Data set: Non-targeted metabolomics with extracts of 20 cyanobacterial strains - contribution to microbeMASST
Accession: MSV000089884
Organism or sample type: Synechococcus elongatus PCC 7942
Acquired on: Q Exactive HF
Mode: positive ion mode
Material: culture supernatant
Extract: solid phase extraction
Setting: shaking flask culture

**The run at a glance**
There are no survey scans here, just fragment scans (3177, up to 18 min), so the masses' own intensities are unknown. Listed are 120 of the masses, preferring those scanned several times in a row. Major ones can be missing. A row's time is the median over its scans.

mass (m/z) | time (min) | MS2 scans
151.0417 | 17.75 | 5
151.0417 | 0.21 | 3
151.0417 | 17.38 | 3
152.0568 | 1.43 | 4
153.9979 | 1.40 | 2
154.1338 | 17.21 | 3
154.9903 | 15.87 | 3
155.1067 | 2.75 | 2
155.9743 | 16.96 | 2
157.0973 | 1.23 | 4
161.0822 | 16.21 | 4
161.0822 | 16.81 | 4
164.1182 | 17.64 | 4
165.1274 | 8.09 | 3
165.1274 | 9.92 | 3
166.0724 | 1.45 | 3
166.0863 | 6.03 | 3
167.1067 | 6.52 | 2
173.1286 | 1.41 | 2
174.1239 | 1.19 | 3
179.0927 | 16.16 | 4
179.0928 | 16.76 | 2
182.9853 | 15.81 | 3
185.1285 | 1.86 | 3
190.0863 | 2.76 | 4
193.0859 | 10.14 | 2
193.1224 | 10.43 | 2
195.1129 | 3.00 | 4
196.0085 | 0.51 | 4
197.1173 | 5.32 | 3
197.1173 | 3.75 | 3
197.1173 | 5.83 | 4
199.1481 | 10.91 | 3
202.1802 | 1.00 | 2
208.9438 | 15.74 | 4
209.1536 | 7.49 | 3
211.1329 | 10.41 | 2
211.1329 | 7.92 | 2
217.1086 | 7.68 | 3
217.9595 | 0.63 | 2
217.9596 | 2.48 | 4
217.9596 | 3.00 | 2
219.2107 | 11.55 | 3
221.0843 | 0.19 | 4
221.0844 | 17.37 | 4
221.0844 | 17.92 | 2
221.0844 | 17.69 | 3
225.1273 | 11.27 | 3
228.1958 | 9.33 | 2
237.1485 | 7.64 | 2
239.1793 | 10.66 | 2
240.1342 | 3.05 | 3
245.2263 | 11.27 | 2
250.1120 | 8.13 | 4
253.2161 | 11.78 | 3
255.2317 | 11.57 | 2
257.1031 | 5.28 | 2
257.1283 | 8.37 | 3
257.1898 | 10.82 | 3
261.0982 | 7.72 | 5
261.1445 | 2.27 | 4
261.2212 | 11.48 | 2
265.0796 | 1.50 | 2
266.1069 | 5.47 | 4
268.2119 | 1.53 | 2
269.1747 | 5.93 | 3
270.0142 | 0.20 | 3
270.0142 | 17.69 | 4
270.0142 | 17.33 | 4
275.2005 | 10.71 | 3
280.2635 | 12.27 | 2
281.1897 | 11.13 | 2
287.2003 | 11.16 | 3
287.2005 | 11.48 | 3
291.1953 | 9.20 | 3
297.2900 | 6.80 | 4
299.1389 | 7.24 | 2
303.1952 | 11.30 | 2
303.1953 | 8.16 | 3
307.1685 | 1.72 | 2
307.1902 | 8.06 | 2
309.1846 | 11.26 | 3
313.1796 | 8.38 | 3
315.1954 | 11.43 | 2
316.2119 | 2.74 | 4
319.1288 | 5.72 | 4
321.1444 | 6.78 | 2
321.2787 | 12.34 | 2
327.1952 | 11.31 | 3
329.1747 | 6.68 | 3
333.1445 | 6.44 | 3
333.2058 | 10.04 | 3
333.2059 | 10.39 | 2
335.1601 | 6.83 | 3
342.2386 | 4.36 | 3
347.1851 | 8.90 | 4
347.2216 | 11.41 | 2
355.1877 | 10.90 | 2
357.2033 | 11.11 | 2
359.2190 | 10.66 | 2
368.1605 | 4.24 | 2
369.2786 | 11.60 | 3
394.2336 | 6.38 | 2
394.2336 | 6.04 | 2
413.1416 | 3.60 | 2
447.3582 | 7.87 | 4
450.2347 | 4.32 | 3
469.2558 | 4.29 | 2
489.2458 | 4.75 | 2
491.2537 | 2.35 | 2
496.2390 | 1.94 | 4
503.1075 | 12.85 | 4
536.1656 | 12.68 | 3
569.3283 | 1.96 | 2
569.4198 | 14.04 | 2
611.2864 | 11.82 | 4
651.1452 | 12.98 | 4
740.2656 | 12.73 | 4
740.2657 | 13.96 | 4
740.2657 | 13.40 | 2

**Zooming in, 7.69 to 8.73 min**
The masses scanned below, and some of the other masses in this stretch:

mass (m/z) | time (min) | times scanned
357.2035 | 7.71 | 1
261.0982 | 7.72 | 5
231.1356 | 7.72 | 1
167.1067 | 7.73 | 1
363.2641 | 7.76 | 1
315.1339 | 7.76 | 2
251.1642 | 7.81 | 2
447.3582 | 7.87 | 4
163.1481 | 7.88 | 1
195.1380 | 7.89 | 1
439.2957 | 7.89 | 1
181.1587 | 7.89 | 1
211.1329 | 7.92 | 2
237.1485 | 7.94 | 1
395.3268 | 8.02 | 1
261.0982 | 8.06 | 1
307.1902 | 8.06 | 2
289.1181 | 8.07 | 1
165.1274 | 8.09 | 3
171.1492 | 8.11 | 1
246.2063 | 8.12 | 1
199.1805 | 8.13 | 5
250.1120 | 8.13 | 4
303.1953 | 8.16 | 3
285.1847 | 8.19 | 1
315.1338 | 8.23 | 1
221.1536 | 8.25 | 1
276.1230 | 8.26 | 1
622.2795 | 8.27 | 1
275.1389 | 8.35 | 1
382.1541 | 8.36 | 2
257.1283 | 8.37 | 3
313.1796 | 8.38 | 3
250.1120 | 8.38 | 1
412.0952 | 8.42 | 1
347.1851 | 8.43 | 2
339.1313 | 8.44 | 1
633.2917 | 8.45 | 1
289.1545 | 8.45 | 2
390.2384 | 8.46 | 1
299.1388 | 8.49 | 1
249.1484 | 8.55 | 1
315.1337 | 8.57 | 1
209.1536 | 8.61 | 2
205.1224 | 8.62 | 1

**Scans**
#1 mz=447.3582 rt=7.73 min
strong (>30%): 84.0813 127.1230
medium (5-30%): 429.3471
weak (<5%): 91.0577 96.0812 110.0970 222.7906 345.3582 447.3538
Ion formula C27H47N2O3+; adduct and structure open.
Fragment ions: 127.1230 = C7H15N2+ | 96.0812 = C6H10N+ | 84.0813 = C5H10N+

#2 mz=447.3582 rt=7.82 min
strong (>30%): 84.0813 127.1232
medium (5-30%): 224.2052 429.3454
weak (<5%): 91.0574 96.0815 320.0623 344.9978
Ion formula C27H47N2O3+; adduct and structure open.
Fragment ions: 127.1232 = C7H15N2+ | 84.0813 = C5H10N+

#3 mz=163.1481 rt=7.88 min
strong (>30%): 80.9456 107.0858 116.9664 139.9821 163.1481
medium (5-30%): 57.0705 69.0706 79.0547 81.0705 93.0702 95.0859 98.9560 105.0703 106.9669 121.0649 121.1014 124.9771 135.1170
Ion formula C12H19+; adduct and structure open.

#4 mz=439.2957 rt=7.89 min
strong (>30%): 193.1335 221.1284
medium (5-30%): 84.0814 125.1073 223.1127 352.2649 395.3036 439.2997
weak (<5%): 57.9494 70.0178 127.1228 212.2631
Formula candidates: C27H39N2O3+, score 0.90. The first would be C27H38N2O3 as [M+H]+. If C27H39N2O3+: fragments: 352.2649 C24H34NO+, 223.1127 C16H15O+, 221.1284 C12H17N2O2+, 193.1335 C11H17N2O+, 127.1228 C7H15N2+, 125.1073 C7H13N2+, 84.0814 C5H10N+. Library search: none.

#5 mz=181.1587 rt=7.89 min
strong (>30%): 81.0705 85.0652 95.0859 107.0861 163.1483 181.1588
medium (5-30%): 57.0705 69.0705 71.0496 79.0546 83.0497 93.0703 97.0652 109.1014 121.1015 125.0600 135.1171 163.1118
Ion formula C12H21O+; adduct and structure open.
Fragment ions: 181.1588 = C12H21O+ (precursor) | 163.1483 = C12H19+ loss of H2O | 135.1171 = C10H15+ loss of C2H6O | 121.1015 = C9H13+ loss of C3H8O | 109.1014 = C8H13+ loss of C4H8O | 107.0861 = C8H11+ loss of C4H10O | 97.0652 = C6H9O+ loss of C6H12 | 95.0859 = C7H11+ loss of C5H10O | 93.0703 = C7H9+ loss of C5H12O | 85.0652 = C5H9O+ loss of C7H12 | 83.0497 = C5H7O+ loss of C7H14 | 81.0705 = C6H9+ loss of C6H12O | 79.0546 = C6H7+ loss of C6H14O | 71.0496 = C4H7O+ loss of C8H14 | 69.0705 = C5H9+ loss of C7H12O | 57.0705 = C4H9+ loss of C8H12O

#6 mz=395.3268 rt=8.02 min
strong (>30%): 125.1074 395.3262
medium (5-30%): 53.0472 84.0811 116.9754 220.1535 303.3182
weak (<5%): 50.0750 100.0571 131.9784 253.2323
By mass alone: 125.1074 C7H13N2+, 84.0811 C5H10N+. Often a marker: 84.0811 (lysine or pipecolate immonium); isomers are possible. No formula scored well. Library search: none.

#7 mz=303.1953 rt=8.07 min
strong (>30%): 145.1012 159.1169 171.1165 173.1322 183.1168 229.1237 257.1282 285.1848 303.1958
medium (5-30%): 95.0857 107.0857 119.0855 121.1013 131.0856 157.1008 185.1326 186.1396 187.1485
Ion formula C19H27O3+; adduct and structure open.
Fragment ions: 303.1958 = C19H27O3+ (precursor) | 285.1848 = C19H25O2+ loss of H2O | 229.1237 = C15H17O2+ loss of C4H10O | 187.1485 = C14H19+ loss of C5H8O3 | 185.1326 = C14H17+ loss of C5H10O3 | 183.1168 = C14H15+ loss of C5H12O3 | 173.1322 = C13H17+ loss of C6H10O3 | 171.1165 = C13H15+ loss of C6H12O3 | 159.1169 = C12H15+ loss of C7H12O3 | 157.1008 = C12H13+ loss of C7H14O3 | 145.1012 = C11H13+ loss of C8H14O3 | 131.0856 = C10H11+ loss of C9H16O3 | 121.1013 = C9H13+ loss of C10H14O3 | 119.0855 = C9H11+ loss of C10H16O3 | 107.0857 = C8H11+ loss of C11H16O3 | 95.0857 = C7H11+
Structure candidates, most likely first: 0.06 C=C(C)C=CC=C(C)C=CC1=C(C(=O)O)CC(O)CC1(C)C as [M+H]+ | 0.04 CC(C=CC1=C(C)CCCC1(C)O)=CC=CC(C)=CC(=O)O as [M+H]+ | 0.04 Monacolin J, CC1C=C2C=CC(C)C(CCC3CC(O)CC(=O)O3)C2C(O)C1 as [M+H-H2O]+ | 0.86 something else

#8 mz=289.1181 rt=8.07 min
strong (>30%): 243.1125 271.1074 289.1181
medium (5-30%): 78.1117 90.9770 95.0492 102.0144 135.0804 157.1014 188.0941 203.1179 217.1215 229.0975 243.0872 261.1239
C15H17N2O4+; most likely C15H16N2O4 as [M+H]+. No structure assigned.
Fragment ions: 289.1181 = C15H17N2O4+ (precursor) | 271.1074 = C15H15N2O3+ loss of H2O | 261.1239 = C14H17N2O3+ loss of CO | 243.1125 = C14H15N2O2+ loss of CH2O2 | 229.0975 = C13H13N2O2+ loss of C2H4O2 | 203.1179 = C12H15N2O+ loss of C3H2O3 | 157.1014 = C12H13+ loss of C3H4N2O4 | 135.0804 = C9H11O+ loss of C6H6N2O3 | 95.0492 = C6H7O+ loss of C9H10N2O3
Structure candidates for C15H16N2O4 [M+H]+, most likely first: 0.21 Apaziquone, Cn1c(C=CCO)c(CO)c2c1C(=O)C=C(N1CC1)C2=O | 0.03 Cc1cc2c(n1C)CCCc1c-2[nH]c(=O)c(C(=O)O)c1O | 0.76 something else

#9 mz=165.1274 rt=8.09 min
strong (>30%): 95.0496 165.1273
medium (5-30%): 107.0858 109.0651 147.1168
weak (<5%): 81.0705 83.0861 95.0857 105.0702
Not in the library, but it fragments like Cashmeran (CC1C(C)(C)C2=C(C(=O)CCC2)C1(C)C) offset by -42.0470 = -C3H6. So [M+H]+ of C11H16O. The formula is firmer than the structure.
Fragment ions: 165.1273 = C11H17O+ (precursor) | 147.1168 = C11H15+ loss of H2O | 109.0651 = C7H9O+ loss of C4H8 | 107.0858 = C8H11+ loss of C3H6O | 105.0702 = C8H9+ loss of C3H8O | 95.0857 = C7H11+ loss of C4H6O | 95.0496 = C6H7O+ loss of C5H10 | 81.0705 = C6H9+ loss of C5H8O

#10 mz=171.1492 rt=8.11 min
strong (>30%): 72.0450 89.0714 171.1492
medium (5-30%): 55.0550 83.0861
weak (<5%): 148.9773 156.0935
C9H19N2O+; most likely C9H18N2O as [M+H]+. No structure assigned.
Fragment ions: 171.1492 = C9H19N2O+ (precursor) | 89.0714 = C3H9N2O+ loss of C6H10 | 83.0861 = C6H11+ loss of C3H8N2O | 72.0450 = C3H6NO+ loss of C6H13N | 55.0550 = C4H7+ loss of C5H12N2O
Structure candidates for C9H18N2O [M+H]+, most likely first: 0.28 3-Cyclohexyl-1,1-dimethylurea, CN(C)C(=O)NC1CCCCC1 | 0.72 something else

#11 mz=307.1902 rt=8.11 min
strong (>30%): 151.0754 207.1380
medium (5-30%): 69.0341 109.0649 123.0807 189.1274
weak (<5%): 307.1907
Ion formula C18H27O4+; adduct and structure open.
Fragment ions: 307.1907 = C18H27O4+ (precursor) | 207.1380 = C13H19O2+ loss of C5H8O2 | 189.1274 = C13H17O+ loss of C5H10O3 | 151.0754 = C9H11O2+ loss of C9H16O2 | 123.0807 = C8H11O+ loss of C10H16O3 | 109.0649 = C7H9O+ loss of C11H18O3 | 69.0341 = C4H5O+

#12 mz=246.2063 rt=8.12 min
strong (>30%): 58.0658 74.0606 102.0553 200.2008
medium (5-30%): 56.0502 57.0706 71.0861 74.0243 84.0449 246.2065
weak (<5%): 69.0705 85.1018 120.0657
C13H28NO3+; most likely C13H27NO3 as [M+H]+. No structure assigned. Likely class: Carboxylic acids and derivatives.
Fragment ions: 246.2065 = C13H28NO3+ (precursor) | 200.2008 = C12H26NO+ loss of CH2O2 | 120.0657 = C4H10NO3+ loss of C9H18 | 102.0553 = C4H8NO2+ loss of C9H20O | 85.1018 = C6H13+ loss of C7H15NO3 | 84.0449 = C4H6NO+ | 74.0606 = C3H8NO+ loss of C10H20O2 | 74.0243 = C2H4NO2+ loss of C11H24O | 71.0861 = C5H11+ loss of C8H17NO3 | 58.0658 = C3H8N+ loss of C10H20O3 | 57.0706 = C4H9+ loss of C9H19NO3 | 56.0502 = C3H6N+ loss of C10H22O3

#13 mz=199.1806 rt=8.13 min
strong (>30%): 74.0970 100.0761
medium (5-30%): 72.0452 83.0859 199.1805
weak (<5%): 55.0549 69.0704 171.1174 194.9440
C11H23N2O+; most likely C11H22N2O as [M+H]+. No structure assigned. Likely class: Organic carbonic acids and derivatives.
Fragment ions: 199.1805 = C11H23N2O+ (precursor) | 100.0761 = C5H10NO+ loss of C6H13N | 83.0859 = C6H11+ loss of C5H12N2O | 74.0970 = C4H12N+ loss of C7H11NO | 72.0452 = C3H6NO+ loss of C8H17N
Structure candidates for C11H22N2O [M+H]+, most likely first: 0.20 3-cyclohexyl-1,1-diethylurea, CCN(CC)C(=O)NC1CCCCC1 | 0.80 something else

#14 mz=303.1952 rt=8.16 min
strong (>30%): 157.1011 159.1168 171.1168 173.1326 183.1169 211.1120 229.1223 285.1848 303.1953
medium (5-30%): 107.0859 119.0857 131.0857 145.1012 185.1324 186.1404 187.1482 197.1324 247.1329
Ion formula C19H27O3+; adduct and structure open.
Fragment ions: 303.1953 = C19H27O3+ (precursor) | 285.1848 = C19H25O2+ loss of H2O | 247.1329 = C15H19O3+ loss of C4H8 | 229.1223 = C15H17O2+ loss of C4H10O | 197.1324 = C15H17+ loss of C4H10O3 | 187.1482 = C14H19+ loss of C5H8O3 | 186.1404 = C14H18+• | 185.1324 = C14H17+ loss of C5H10O3 | 183.1169 = C14H15+ loss of C5H12O3 | 173.1326 = C13H17+ loss of C6H10O3 | 171.1168 = C13H15+ loss of C6H12O3 | 159.1168 = C12H15+ loss of C7H12O3 | 157.1011 = C12H13+ loss of C7H14O3 | 145.1012 = C11H13+ loss of C8H14O3 | 131.0857 = C10H11+ loss of C9H16O3 | 119.0857 = C9H11+ loss of C10H16O3 | 107.0859 = C8H11+ loss of C11H16O3

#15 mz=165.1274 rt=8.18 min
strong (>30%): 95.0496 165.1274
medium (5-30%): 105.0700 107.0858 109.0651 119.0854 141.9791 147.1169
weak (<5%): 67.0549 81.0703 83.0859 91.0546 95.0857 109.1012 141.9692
Ion formula C11H17O+; adduct and structure open.
Fragment ions: 165.1274 = C11H17O+ (precursor) | 147.1169 = C11H15+ loss of H2O | 119.0854 = C9H11+ loss of C2H6O | 109.0651 = C7H9O+ loss of C4H8 | 107.0858 = C8H11+ loss of C3H6O | 105.0700 = C8H9+ loss of C3H8O | 95.0857 = C7H11+ loss of C4H6O | 95.0496 = C6H7O+ loss of C5H10 | 81.0703 = C6H9+ loss of C5H8O

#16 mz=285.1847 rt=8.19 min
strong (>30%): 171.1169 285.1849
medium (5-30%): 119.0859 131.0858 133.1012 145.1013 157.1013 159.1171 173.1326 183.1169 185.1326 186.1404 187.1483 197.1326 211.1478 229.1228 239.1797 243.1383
Ion formula C19H25O2+; adduct and structure open.
Fragment ions: 285.1849 = C19H25O2+ (precursor) | 243.1383 = C16H19O2+ loss of C3H6 | 239.1797 = C18H23+ loss of CH2O2 | 229.1228 = C15H17O2+ loss of C4H8 | 211.1478 = C16H19+ loss of C3H6O2 | 197.1326 = C15H17+ loss of C4H8O2 | 187.1483 = C14H19+ loss of C5H6O2 | 186.1404 = C14H18+• | 185.1326 = C14H17+ loss of C5H8O2 | 183.1169 = C14H15+ loss of C5H10O2 | 173.1326 = C13H17+ loss of C6H8O2 | 171.1169 = C13H15+ loss of C6H10O2 | 159.1171 = C12H15+ loss of C7H10O2 | 157.1013 = C12H13+ loss of C7H12O2 | 145.1013 = C11H13+ loss of C8H12O2 | 133.1012 = C10H13+ loss of C9H12O2 | 131.0858 = C10H11+ loss of C9H14O2 | 119.0859 = C9H11+ loss of C10H14O2

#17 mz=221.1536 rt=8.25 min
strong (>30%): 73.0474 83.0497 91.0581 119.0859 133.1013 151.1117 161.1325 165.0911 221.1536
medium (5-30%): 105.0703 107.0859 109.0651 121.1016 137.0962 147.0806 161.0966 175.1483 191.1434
Ion formula C14H21O2+; adduct and structure open.
Fragment ions: 221.1536 = C14H21O2+ (precursor) | 191.1434 = C13H19O+ loss of CH2O | 175.1483 = C13H19+ loss of CH2O2 | 165.0911 = C10H13O2+ loss of C4H8 | 161.1325 = C12H17+ loss of C2H4O2 | 161.0966 = C11H13O+ loss of C3H8O | 151.1117 = C10H15O+ loss of C4H6O | 147.0806 = C10H11O+ loss of C4H10O | 137.0962 = C9H13O+ loss of C5H8O | 133.1013 = C10H13+ loss of C4H8O2 | 121.1016 = C9H13+ loss of C5H8O2 | 119.0859 = C9H11+ loss of C5H10O2 | 109.0651 = C7H9O+ loss of C7H12O | 107.0859 = C8H11+ loss of C6H10O2 | 105.0703 = C8H9+ loss of C6H12O2 | 83.0497 = C5H7O+ loss of C9H14O

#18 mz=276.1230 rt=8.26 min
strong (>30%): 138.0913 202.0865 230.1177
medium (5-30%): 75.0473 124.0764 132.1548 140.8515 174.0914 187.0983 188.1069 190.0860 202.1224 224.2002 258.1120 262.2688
C15H18NO4+; most likely C15H17NO4 as [M+H]+. No structure assigned.
Fragment ions: 230.1177 = C14H16NO2+ loss of CH2O2 | 202.1224 = C13H16NO+ loss of C2H2O3 | 202.0865 = C12H12NO2+ loss of C3H6O2 | 190.0860 = C11H12NO2+ loss of C4H6O2 | 188.1069 = C12H14NO+ loss of C3H4O3 | 174.0914 = C11H12NO+ loss of C4H6O3 | 138.0913 = C8H12NO+ loss of C7H6O3 | 124.0764 = C7H10NO+ loss of C8H8O3

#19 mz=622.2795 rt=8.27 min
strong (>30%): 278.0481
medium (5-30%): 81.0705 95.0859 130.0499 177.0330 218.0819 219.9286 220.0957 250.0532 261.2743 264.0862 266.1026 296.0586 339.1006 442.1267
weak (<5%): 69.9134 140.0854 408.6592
By mass alone: 130.0499 C5H8NO3+, 95.0859 C7H11+, 81.0705 C6H9+. No formula scored well. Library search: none.

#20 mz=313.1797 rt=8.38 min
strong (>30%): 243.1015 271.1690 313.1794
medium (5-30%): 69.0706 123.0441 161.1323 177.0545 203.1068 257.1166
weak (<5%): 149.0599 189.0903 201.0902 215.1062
Ion formula C20H25O3+; adduct and structure open.
Fragment ions: 313.1794 = C20H25O3+ (precursor) | 271.1690 = C18H23O2+ loss of C2H2O | 243.1015 = C15H15O3+ loss of C5H10 | 203.1068 = C13H15O2+ loss of C7H10O | 177.0545 = C10H9O3+ loss of C10H16 | 161.1323 = C12H17+ loss of C8H8O3 | 123.0441 = C7H7O2+ loss of C13H18O | 69.0706 = C5H9+

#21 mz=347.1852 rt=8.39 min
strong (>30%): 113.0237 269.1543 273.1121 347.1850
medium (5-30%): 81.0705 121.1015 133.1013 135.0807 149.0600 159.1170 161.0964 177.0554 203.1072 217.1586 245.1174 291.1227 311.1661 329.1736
Ion formula C20H27O5+; adduct and structure open.
Fragment ions: 347.1850 = C20H27O5+ (precursor) | 291.1227 = C16H19O5+ loss of C4H8 | 273.1121 = C16H17O4+ loss of C4H10O | 269.1543 = C18H21O2+ loss of C2H6O3 | 245.1174 = C15H17O3+ loss of C5H10O2 | 217.1586 = C15H21O+ loss of C5H6O4 | 203.1072 = C13H15O2+ loss of C7H12O3 | 177.0554 = C10H9O3+ loss of C10H18O2 | 161.0964 = C11H13O+ loss of C9H14O4 | 159.1170 = C12H15+ loss of C8H12O5 | 149.0600 = C9H9O2+ loss of C11H18O3 | 135.0807 = C9H11O+ | 133.1013 = C10H13+ | 121.1015 = C9H13+ | 113.0237 = C5H5O3+ | 81.0705 = C6H9+

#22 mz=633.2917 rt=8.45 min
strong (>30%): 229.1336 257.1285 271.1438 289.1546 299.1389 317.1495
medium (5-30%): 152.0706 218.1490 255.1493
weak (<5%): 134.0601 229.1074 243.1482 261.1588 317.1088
Ion formula C34H41N4O8+; adduct and structure open. This ion alone may not settle the call.
Fragment ions: 317.1495 = C17H21N2O4+ | 317.1088 = C23H13N2+ | 299.1389 = C17H19N2O3+ | 289.1546 = C16H21N2O3+ | 271.1438 = C16H19N2O2+ | 257.1285 = C15H17N2O2+ | 255.1493 = C16H19N2O+ | 229.1336 = C14H17N2O+ | 229.1074 = C11H17O5+ | 152.0706 = C8H10NO2+ | 134.0601 = C8H8NO+

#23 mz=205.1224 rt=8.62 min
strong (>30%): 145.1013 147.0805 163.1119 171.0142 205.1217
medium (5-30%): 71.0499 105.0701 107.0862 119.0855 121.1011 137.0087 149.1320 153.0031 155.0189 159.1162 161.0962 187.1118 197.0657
Ion formula C13H17O2+; adduct and structure open.
Fragment ions: 205.1217 = C13H17O2+ (precursor) | 187.1118 = C13H15O+ loss of H2O | 163.1119 = C11H15O+ loss of C2H2O | 161.0962 = C11H13O+ loss of C2H4O | 159.1162 = C12H15+ loss of CH2O2 | 149.1320 = C11H17+ loss of C2O2 | 147.0805 = C10H11O+ loss of C3H6O | 145.1013 = C11H13+ loss of C2H4O2 | 121.1011 = C9H13+ loss of C4H4O2 | 119.0855 = C9H11+ loss of C4H6O2 | 107.0862 = C8H11+ loss of C5H6O2 | 105.0701 = C8H9+ loss of C5H8O2 | 71.0499 = C4H7O+ loss of C9H10O

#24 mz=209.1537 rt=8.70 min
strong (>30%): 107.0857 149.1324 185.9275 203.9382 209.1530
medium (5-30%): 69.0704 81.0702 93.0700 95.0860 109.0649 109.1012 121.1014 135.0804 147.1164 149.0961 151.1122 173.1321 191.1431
Ion formula C13H21O2+; adduct and structure open.
Fragment ions: 209.1530 = C13H21O2+ (precursor) | 191.1431 = C13H19O+ loss of H2O | 173.1321 = C13H17+ loss of 2 H2O | 151.1122 = C10H15O+ loss of C3H6O | 149.1324 = C11H17+ loss of C2H4O2 | 149.0961 = C10H13O+ loss of C3H8O | 147.1164 = C11H15+ loss of C2H6O2 | 135.0804 = C9H11O+ loss of C4H10O | 121.1014 = C9H13+ loss of C4H8O2 | 109.1012 = C8H13+ loss of C5H8O2 | 109.0649 = C7H9O+ loss of C6H12O | 107.0857 = C8H11+ loss of C5H10O2 | 95.0860 = C7H11+ loss of C6H10O2 | 93.0700 = C7H9+ loss of C6H12O2 | 81.0702 = C6H9+ loss of C7H12O2 | 69.0704 = C5H9+ loss of C8H12O2
Structure candidates for C13H20O2 [M+H]+, most likely first: 0.41 CC(=O)C=CC12OC1(C)CCCC2(C)C | 0.59 something else

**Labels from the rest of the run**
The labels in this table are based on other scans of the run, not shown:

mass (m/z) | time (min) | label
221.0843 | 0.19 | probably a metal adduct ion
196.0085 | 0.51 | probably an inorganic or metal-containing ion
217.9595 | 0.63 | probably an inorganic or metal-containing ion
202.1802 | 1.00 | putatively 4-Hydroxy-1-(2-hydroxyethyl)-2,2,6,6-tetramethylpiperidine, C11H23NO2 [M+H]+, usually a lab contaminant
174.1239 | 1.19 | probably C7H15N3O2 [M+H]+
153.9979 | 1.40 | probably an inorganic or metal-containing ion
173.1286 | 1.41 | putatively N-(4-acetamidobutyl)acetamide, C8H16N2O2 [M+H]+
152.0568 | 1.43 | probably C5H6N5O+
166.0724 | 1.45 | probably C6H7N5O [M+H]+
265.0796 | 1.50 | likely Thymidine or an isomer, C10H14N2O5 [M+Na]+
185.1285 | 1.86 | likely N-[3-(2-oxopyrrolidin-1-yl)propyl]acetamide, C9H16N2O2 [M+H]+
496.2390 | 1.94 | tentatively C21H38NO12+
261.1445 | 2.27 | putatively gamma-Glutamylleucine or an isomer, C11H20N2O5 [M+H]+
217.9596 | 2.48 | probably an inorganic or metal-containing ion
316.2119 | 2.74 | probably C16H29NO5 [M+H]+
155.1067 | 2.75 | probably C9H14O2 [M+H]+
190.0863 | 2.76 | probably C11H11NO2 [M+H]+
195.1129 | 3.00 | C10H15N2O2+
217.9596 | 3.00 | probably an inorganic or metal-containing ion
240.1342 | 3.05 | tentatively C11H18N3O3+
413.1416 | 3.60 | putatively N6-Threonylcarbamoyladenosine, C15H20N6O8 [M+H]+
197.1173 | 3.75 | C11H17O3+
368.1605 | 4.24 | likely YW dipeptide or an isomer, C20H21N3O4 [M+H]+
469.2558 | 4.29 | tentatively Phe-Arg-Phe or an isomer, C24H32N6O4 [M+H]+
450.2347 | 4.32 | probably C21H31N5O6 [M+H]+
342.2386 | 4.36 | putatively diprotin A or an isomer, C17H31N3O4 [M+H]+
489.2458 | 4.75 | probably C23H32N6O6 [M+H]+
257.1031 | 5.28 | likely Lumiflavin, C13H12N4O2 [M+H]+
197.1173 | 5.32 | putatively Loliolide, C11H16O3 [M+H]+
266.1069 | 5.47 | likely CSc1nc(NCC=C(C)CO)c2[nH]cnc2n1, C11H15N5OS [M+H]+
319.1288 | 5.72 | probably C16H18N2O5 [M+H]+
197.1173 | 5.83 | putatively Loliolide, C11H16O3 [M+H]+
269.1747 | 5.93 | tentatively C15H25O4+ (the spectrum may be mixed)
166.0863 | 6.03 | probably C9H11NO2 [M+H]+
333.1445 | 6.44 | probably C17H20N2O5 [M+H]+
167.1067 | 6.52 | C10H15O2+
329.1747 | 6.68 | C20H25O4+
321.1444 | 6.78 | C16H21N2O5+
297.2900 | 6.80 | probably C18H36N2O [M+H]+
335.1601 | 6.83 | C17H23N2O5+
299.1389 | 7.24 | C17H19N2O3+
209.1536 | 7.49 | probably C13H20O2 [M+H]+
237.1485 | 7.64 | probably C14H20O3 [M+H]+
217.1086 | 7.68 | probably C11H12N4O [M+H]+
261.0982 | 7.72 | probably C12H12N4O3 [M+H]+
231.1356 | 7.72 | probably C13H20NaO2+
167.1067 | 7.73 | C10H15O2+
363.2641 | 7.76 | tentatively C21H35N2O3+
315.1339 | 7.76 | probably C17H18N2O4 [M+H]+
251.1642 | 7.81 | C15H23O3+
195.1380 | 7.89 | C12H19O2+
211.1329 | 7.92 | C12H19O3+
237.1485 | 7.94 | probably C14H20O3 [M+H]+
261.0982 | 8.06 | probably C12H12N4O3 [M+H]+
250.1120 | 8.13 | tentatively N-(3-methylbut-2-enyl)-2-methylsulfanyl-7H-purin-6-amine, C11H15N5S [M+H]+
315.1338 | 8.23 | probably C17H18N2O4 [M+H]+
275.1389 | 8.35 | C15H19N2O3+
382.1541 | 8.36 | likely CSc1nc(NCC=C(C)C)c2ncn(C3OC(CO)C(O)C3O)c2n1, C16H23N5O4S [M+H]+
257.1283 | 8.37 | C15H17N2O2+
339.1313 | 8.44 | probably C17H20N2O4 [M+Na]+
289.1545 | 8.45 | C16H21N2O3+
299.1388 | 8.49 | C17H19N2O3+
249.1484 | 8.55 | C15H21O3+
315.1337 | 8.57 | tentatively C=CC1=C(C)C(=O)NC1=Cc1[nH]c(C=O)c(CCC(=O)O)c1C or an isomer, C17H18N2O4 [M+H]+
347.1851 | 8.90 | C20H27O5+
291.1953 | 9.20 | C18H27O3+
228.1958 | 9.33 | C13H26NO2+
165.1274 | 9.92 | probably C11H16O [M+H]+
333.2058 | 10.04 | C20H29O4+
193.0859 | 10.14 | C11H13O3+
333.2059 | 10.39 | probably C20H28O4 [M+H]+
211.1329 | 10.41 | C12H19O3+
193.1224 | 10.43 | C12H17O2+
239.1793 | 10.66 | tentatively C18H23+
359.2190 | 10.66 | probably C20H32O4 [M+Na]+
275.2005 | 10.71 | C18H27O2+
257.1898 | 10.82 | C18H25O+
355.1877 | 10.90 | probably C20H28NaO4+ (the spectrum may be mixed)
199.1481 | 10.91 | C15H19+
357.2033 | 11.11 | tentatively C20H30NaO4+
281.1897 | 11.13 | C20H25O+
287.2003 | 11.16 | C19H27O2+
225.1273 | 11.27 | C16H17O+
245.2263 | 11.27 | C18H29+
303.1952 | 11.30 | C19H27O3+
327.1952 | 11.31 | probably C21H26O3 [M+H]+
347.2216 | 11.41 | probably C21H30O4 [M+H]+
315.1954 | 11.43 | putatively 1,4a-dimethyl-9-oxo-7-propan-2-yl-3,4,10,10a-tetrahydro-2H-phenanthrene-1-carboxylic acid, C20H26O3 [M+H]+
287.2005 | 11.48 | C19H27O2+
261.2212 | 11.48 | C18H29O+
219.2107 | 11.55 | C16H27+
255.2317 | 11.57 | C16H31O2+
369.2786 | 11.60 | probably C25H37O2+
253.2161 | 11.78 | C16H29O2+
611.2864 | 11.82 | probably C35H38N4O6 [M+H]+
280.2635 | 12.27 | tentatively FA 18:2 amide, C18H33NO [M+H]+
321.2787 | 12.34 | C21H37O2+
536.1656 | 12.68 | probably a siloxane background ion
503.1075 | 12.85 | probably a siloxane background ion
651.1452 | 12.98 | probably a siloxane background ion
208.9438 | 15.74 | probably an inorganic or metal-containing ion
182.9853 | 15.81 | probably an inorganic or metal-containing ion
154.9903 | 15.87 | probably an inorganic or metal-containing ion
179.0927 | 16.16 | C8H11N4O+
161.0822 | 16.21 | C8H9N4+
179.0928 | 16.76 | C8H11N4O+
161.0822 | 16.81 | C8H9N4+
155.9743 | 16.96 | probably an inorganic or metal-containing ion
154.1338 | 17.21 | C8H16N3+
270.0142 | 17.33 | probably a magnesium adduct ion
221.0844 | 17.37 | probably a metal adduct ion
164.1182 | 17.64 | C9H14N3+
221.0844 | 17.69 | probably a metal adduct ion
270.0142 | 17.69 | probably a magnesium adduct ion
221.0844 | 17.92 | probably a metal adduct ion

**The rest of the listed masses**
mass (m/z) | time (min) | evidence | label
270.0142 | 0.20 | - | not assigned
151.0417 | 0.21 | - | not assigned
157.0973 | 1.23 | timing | probably [M+H-NH3]+ of the molecule that gives 174.1239 (C7H15N3O2)
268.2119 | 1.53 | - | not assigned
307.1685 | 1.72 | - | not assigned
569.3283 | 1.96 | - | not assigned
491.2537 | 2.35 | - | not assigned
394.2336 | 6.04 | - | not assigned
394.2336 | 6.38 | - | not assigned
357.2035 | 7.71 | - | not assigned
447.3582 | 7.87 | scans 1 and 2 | C27H47N2O3+
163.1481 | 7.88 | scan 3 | probably C12H19+
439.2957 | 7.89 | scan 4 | not assigned
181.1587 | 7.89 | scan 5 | C12H21O+
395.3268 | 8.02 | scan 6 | not assigned
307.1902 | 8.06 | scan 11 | C18H27O4+
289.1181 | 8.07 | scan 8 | probably C15H16N2O4 [M+H]+
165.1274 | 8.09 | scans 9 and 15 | probably C11H16O [M+H]+
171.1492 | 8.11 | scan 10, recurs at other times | probably C9H18N2O [M+H]+ (perhaps background, or a peak's tail)
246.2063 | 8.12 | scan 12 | probably C13H27NO3 [M+H]+
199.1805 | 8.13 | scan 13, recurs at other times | probably C11H22N2O [M+H]+ (perhaps background, or a peak's tail)
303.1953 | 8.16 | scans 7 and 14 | C19H27O3+
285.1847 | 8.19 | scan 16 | C19H25O2+
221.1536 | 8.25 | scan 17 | C14H21O2+
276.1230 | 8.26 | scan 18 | probably C15H17NO4 [M+H]+
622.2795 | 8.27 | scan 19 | not assigned
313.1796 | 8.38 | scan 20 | C20H25O3+
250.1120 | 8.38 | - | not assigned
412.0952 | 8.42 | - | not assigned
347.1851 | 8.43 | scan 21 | C20H27O5+
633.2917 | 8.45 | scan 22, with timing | probably [2M+H]+ of the molecule that gives 339.1313 (C17H20N2O4)
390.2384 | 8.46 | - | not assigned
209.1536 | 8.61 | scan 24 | C13H21O2+
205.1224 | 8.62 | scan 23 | C13H17O2+
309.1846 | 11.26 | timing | probably [M+H-H2O]+ of the molecule that gives 327.1952 (C21H26O3)
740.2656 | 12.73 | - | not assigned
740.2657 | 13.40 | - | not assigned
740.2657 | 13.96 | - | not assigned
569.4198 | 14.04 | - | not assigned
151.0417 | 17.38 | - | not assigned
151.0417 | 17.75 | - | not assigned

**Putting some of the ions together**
- At 1.19 min, 2 masses probably come from one molecule, C7H15N3O2: 174.1239 [M+H]+ and 157.0973 [M+H-NH3]+.
- At 8.44 min, 2 masses probably come from one molecule, C17H20N2O4: 339.1313 [M+Na]+ and 633.2917 [2M+H]+.
- At 11.31 min, 2 masses probably come from one molecule, C21H26O3: 327.1952 [M+H]+ and 309.1846 [M+H-H2O]+.